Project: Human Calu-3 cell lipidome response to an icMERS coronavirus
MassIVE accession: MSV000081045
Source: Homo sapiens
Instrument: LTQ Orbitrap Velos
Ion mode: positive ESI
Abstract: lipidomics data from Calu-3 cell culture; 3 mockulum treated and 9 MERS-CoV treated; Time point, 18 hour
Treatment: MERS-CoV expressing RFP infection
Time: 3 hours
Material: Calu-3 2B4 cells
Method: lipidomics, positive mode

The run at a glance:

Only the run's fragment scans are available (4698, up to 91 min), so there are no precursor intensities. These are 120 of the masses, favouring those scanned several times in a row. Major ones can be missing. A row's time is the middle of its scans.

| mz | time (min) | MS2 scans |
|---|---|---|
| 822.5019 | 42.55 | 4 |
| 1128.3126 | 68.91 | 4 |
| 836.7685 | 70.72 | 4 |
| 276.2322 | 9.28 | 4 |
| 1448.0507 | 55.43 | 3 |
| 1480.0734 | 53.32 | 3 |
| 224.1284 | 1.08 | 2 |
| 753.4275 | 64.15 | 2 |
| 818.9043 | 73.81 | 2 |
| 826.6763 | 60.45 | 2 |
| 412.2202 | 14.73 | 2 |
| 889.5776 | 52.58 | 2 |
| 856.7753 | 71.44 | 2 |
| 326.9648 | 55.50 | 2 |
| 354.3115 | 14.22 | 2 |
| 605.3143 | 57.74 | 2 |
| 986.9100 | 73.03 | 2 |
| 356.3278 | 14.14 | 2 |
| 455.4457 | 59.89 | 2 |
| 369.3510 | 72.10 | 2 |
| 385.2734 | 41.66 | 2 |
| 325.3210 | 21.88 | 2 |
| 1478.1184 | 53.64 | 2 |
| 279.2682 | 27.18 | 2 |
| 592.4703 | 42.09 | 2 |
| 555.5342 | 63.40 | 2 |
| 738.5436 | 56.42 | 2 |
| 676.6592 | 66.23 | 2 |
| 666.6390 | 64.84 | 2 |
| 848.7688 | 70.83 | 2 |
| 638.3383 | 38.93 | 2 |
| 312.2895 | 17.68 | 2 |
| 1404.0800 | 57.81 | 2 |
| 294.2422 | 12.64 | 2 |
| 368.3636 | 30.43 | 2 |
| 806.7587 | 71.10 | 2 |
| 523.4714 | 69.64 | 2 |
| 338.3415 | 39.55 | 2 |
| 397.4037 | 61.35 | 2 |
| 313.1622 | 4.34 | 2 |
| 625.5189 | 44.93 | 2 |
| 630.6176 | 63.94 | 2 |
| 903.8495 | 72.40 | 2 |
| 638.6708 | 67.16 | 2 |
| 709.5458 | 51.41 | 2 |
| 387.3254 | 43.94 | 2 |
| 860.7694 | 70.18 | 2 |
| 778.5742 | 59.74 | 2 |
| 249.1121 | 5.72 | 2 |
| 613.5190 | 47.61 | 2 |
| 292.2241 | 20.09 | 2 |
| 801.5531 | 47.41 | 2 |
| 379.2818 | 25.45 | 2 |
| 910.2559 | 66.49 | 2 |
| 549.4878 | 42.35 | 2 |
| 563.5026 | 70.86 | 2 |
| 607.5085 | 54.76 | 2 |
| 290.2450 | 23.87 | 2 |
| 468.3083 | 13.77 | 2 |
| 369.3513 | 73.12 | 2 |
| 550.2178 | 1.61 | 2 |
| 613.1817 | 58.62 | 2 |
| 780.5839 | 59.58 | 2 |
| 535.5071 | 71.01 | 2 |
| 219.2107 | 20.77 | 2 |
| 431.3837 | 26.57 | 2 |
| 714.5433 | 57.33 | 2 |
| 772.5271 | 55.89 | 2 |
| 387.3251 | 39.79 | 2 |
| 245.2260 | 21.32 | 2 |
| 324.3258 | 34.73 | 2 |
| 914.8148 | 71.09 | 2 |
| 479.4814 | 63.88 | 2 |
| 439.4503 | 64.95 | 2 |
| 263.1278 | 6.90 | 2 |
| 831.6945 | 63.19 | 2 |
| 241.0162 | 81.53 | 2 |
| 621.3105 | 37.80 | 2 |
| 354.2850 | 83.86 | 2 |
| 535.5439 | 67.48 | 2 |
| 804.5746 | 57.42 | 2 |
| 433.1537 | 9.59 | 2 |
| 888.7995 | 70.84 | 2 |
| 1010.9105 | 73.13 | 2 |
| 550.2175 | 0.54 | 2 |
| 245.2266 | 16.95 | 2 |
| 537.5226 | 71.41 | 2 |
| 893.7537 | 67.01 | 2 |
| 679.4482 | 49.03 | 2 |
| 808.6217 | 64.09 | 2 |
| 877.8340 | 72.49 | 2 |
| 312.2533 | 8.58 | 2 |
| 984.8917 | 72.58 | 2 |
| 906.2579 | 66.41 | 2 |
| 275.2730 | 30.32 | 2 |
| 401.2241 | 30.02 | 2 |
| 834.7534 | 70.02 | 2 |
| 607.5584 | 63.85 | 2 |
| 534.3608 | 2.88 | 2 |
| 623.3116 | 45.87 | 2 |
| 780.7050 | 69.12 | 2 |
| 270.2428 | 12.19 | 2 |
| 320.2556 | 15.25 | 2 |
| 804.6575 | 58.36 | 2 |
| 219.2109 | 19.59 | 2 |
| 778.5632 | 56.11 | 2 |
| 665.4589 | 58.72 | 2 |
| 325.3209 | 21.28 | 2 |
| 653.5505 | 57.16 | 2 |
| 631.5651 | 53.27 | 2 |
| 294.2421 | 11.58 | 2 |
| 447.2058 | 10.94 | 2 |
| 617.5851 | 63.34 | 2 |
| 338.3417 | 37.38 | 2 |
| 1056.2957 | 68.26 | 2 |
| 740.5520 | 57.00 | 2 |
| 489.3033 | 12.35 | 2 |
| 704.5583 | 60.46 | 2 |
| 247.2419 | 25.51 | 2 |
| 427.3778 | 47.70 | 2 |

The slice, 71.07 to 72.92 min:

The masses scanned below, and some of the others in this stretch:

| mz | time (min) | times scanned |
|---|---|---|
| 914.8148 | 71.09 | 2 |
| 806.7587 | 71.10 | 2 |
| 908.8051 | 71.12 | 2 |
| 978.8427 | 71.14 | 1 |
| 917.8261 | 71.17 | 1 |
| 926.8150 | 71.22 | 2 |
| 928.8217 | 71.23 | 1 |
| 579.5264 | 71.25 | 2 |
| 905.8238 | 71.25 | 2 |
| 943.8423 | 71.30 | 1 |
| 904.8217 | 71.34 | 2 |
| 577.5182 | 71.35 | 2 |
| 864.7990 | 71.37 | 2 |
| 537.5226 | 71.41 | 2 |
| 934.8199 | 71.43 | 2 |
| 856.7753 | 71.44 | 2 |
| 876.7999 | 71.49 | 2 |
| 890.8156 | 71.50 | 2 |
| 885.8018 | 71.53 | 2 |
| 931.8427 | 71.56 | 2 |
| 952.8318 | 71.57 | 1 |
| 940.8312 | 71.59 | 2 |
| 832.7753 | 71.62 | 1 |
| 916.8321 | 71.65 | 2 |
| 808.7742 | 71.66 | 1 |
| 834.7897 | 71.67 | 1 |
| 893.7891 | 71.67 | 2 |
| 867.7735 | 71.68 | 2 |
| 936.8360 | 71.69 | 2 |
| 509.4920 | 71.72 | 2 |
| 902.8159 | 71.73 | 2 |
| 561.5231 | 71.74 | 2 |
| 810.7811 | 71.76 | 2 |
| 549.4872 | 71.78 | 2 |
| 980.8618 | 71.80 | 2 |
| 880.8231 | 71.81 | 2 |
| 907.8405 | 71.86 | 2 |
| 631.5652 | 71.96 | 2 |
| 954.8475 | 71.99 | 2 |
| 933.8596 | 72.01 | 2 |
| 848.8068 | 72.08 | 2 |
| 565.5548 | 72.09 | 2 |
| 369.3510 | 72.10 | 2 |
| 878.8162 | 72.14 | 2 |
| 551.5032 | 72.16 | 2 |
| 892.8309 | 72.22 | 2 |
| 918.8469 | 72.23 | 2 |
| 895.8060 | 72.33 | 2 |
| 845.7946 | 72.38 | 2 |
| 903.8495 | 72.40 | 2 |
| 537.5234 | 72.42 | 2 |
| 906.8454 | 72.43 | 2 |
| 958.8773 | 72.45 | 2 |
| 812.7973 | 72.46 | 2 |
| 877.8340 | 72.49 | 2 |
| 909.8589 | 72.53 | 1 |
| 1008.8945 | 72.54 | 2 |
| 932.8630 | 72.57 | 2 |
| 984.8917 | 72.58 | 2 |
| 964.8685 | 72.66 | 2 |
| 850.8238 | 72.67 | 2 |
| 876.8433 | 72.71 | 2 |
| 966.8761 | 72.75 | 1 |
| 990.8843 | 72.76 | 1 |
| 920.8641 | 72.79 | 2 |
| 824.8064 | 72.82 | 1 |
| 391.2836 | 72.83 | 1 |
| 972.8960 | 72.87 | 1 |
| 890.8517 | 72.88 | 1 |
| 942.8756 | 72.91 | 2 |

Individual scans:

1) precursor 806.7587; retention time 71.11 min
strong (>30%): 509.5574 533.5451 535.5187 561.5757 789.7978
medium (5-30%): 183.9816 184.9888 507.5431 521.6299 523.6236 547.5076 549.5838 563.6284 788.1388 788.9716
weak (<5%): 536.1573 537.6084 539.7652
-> Ion formula probably C51H100NO5+. A better scan would help confirm this.

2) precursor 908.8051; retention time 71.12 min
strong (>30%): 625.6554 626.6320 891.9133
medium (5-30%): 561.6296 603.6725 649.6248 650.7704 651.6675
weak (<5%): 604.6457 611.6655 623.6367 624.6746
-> Ion formula probably C59H106NO5+. This ion alone may not settle the call.

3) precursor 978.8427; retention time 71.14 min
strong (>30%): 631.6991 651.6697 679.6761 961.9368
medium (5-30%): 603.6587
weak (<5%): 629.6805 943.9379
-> Ion formula probably C63H112NO6+. A better scan would help confirm this. Much of the strong signal is not assigned to this ion.

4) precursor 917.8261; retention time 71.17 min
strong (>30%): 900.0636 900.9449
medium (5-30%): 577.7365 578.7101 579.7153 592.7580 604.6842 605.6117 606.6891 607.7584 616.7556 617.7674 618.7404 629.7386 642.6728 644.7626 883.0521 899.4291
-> Ion formula probably C57H109N2O6+. A better scan would help confirm this.

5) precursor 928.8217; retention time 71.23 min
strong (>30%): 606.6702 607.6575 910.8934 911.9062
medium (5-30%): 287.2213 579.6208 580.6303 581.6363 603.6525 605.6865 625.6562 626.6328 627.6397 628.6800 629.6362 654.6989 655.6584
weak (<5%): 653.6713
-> Ion formula C59H108NO6+; adduct and structure open. What was isolated is the M+2 isotope of that ion.

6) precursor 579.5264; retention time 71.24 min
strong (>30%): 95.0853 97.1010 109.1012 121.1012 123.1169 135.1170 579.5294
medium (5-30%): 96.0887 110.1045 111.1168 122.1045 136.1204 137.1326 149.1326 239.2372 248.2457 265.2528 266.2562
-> Low-mass fragments fit 123.1169 C9H15+, 121.1012 C9H13+, 109.1012 C8H13+, 97.1010 C7H13+, 95.0853 C7H11+.

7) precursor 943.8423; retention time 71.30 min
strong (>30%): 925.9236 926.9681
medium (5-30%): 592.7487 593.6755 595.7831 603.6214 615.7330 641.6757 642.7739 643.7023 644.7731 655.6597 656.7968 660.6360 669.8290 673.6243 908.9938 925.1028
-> Ion formula C59H111N2O6+; adduct and structure open. This ion alone may not settle the call. Much of the strong signal is not assigned to this ion.

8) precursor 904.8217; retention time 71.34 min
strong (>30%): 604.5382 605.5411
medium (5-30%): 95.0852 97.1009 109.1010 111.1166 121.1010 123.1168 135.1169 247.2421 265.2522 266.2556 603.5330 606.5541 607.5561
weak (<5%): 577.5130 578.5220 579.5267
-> Ion formula probably C57H108NO6+. What was isolated is the M+2 isotope of that ion.

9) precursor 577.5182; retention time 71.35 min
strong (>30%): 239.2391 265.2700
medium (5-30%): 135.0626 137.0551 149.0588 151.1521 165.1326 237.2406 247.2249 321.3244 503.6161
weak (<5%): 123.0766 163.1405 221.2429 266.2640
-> Ion formula C37H69O4+; adduct and structure open. A better scan would help confirm this.

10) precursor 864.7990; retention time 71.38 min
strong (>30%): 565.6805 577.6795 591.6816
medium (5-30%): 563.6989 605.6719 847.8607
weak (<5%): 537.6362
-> Ion formula probably C54H106NO6+. A better scan would help confirm this.

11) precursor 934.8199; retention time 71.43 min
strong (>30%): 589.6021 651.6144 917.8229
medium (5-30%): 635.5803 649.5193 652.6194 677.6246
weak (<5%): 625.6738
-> Ion formula probably C61H108NO5+. A better scan would help confirm this.

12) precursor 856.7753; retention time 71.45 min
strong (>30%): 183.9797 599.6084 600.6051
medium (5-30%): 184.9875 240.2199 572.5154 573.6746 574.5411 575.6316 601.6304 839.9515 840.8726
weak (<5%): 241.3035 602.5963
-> Ion formula probably C55H102NO5+. A better scan would help confirm this.

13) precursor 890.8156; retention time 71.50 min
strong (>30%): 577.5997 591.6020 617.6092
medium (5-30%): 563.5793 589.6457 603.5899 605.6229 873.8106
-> Ion formula probably C56H108NO6+. A better scan would help confirm this.

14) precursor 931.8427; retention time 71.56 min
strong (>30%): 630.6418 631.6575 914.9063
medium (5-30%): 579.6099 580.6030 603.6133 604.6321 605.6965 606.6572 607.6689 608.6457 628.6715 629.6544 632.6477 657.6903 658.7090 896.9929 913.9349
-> Ion formula probably C58H111N2O6+. This ion alone may not settle the call.

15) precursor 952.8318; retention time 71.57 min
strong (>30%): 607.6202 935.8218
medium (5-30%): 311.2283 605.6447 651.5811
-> Ion formula C61H110NO6+; adduct and structure open. Estimated probability 0.98. Class: Glycerolipids. A better scan would help confirm this.

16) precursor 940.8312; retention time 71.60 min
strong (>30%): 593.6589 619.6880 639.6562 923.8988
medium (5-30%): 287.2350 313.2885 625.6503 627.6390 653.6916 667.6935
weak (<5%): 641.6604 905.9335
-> Ion formula probably C60H110NO6+.

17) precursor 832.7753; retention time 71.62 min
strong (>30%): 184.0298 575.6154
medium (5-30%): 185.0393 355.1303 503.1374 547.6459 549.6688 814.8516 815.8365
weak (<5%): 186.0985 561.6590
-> Ion formula probably C53H102NO5+.

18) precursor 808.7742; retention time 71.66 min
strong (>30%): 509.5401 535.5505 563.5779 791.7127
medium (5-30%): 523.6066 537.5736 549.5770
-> Ion formula probably C51H102NO5+. A better scan would help confirm this.

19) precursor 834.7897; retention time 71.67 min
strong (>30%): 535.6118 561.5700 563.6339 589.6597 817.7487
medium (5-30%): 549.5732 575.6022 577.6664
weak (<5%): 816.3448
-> Ion formula probably C53H104NO5+.

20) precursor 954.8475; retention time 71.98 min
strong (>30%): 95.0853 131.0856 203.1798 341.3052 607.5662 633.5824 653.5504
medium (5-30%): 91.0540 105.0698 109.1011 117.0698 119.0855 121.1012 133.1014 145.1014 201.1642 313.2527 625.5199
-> triacylglycerol; TG 58:5; C61H108O6; [M+NH4]+.

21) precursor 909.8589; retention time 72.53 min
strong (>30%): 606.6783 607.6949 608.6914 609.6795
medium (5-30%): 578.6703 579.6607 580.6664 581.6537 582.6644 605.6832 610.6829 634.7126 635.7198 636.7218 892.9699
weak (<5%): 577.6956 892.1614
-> Ion formula probably C56H113N2O6+. This ion alone may not settle the call.

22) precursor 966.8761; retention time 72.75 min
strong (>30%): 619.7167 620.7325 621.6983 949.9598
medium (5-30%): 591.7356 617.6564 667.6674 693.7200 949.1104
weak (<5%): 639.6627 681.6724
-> Ion formula probably C63H114NO5+. What was isolated is the M+2 isotope of that ion.

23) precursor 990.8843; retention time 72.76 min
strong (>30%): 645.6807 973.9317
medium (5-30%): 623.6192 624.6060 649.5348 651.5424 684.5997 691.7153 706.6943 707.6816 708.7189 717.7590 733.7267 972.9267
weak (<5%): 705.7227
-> Ion formula probably C65H116NO5+. A better scan would help confirm this. Estimated probability 0.72.

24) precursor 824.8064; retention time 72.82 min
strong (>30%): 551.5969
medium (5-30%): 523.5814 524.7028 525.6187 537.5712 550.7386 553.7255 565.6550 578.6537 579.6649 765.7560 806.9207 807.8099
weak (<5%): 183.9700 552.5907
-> Ion formula probably C52H106NO5+. A better scan would help confirm this.

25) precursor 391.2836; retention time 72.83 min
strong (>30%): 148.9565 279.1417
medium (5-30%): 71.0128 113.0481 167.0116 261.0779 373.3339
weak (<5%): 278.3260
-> Ion formula probably C24H39O4+. A better scan would help confirm this. Much of the strong signal is not assigned to this ion.

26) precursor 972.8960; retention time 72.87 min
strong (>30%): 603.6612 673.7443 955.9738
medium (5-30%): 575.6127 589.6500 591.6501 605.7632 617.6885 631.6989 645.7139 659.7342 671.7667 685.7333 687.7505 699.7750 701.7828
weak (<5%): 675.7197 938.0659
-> Ion formula probably C62H118NO6+.

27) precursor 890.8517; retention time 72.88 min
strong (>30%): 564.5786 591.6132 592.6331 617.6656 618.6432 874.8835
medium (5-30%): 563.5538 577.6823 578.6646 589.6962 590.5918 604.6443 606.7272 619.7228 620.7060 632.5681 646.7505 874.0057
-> Ion formula probably C57H112NO5+. A better scan would help confirm this.

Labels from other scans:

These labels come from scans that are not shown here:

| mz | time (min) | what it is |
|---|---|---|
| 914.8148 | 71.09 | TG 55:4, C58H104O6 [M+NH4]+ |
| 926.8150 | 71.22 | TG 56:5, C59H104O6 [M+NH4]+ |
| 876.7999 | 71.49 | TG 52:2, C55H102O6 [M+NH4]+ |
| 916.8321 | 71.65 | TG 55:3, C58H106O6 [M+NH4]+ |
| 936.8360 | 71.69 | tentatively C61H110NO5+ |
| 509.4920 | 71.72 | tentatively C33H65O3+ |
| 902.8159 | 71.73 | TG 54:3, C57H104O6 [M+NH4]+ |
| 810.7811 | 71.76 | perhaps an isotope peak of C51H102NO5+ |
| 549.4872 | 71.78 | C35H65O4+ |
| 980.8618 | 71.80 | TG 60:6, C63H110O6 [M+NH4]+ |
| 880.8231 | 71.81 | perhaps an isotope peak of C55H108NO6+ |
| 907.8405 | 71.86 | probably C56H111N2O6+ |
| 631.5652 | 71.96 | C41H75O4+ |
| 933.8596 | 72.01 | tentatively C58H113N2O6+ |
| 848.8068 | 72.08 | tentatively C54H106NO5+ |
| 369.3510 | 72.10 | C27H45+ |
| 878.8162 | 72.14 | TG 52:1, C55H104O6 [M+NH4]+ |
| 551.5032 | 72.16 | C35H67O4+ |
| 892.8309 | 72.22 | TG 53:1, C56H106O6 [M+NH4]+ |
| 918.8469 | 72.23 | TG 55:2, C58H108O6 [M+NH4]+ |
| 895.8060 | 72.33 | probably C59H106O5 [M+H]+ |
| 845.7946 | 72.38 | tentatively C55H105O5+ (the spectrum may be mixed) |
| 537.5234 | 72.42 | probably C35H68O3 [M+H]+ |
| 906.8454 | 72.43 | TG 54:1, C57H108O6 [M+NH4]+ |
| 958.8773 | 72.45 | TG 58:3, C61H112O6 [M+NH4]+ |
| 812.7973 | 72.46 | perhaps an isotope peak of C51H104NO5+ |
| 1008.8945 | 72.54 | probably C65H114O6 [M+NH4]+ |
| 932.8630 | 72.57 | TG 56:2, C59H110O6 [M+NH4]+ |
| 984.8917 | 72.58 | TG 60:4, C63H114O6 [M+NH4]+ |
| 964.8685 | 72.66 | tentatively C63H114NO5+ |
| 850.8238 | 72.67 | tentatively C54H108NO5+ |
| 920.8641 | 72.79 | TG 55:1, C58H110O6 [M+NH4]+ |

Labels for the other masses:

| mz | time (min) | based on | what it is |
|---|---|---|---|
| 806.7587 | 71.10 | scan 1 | tentatively C51H100NO5+ |
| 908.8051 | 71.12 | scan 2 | tentatively C59H106NO5+ |
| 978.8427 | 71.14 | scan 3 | tentatively C63H112NO6+ (the spectrum may be mixed) |
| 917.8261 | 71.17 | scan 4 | tentatively C57H109N2O6+ |
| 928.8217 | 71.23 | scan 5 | perhaps an isotope peak of C59H108NO6+ |
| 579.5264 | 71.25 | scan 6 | unassigned |
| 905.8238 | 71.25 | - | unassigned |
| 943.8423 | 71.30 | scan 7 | probably C59H111N2O6+ (the spectrum may be mixed) |
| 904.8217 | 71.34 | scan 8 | perhaps an isotope peak of C57H108NO6+ |
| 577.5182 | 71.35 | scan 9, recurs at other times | probably C37H69O4+ (perhaps background, or a peak's tail) |
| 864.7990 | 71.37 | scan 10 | tentatively C54H106NO6+ |
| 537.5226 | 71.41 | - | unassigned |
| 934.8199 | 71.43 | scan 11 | tentatively C61H108NO5+ |
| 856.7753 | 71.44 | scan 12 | tentatively C55H102NO5+ |
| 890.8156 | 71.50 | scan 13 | tentatively C56H108NO6+ |
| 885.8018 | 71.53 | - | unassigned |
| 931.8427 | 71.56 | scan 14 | tentatively C58H111N2O6+ |
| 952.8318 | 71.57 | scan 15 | probably C61H110NO6+ |
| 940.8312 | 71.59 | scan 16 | tentatively C60H110NO6+ |
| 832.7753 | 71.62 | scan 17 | tentatively C53H102NO5+ |
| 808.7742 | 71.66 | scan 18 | tentatively C51H102NO5+ |
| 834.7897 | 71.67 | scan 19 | tentatively C53H104NO5+ |
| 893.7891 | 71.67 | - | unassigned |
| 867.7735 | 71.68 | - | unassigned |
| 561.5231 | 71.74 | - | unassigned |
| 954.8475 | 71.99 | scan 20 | TG 58:5, C61H108O6 [M+NH4]+ |
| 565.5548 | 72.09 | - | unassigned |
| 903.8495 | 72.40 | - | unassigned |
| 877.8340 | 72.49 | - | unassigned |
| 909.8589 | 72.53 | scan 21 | tentatively C56H113N2O6+ |
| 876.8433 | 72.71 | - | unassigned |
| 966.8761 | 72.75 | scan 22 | perhaps an isotope peak of C63H114NO5+ |
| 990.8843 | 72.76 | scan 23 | tentatively C65H116NO5+ |
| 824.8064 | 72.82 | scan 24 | tentatively C52H106NO5+ |
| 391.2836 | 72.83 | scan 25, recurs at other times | tentatively C24H39O4+ (the spectrum may be mixed) (perhaps background, or a peak's tail) |
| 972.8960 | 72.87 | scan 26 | tentatively C62H118NO6+ |
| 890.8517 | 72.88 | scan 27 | tentatively C57H112NO5+ |
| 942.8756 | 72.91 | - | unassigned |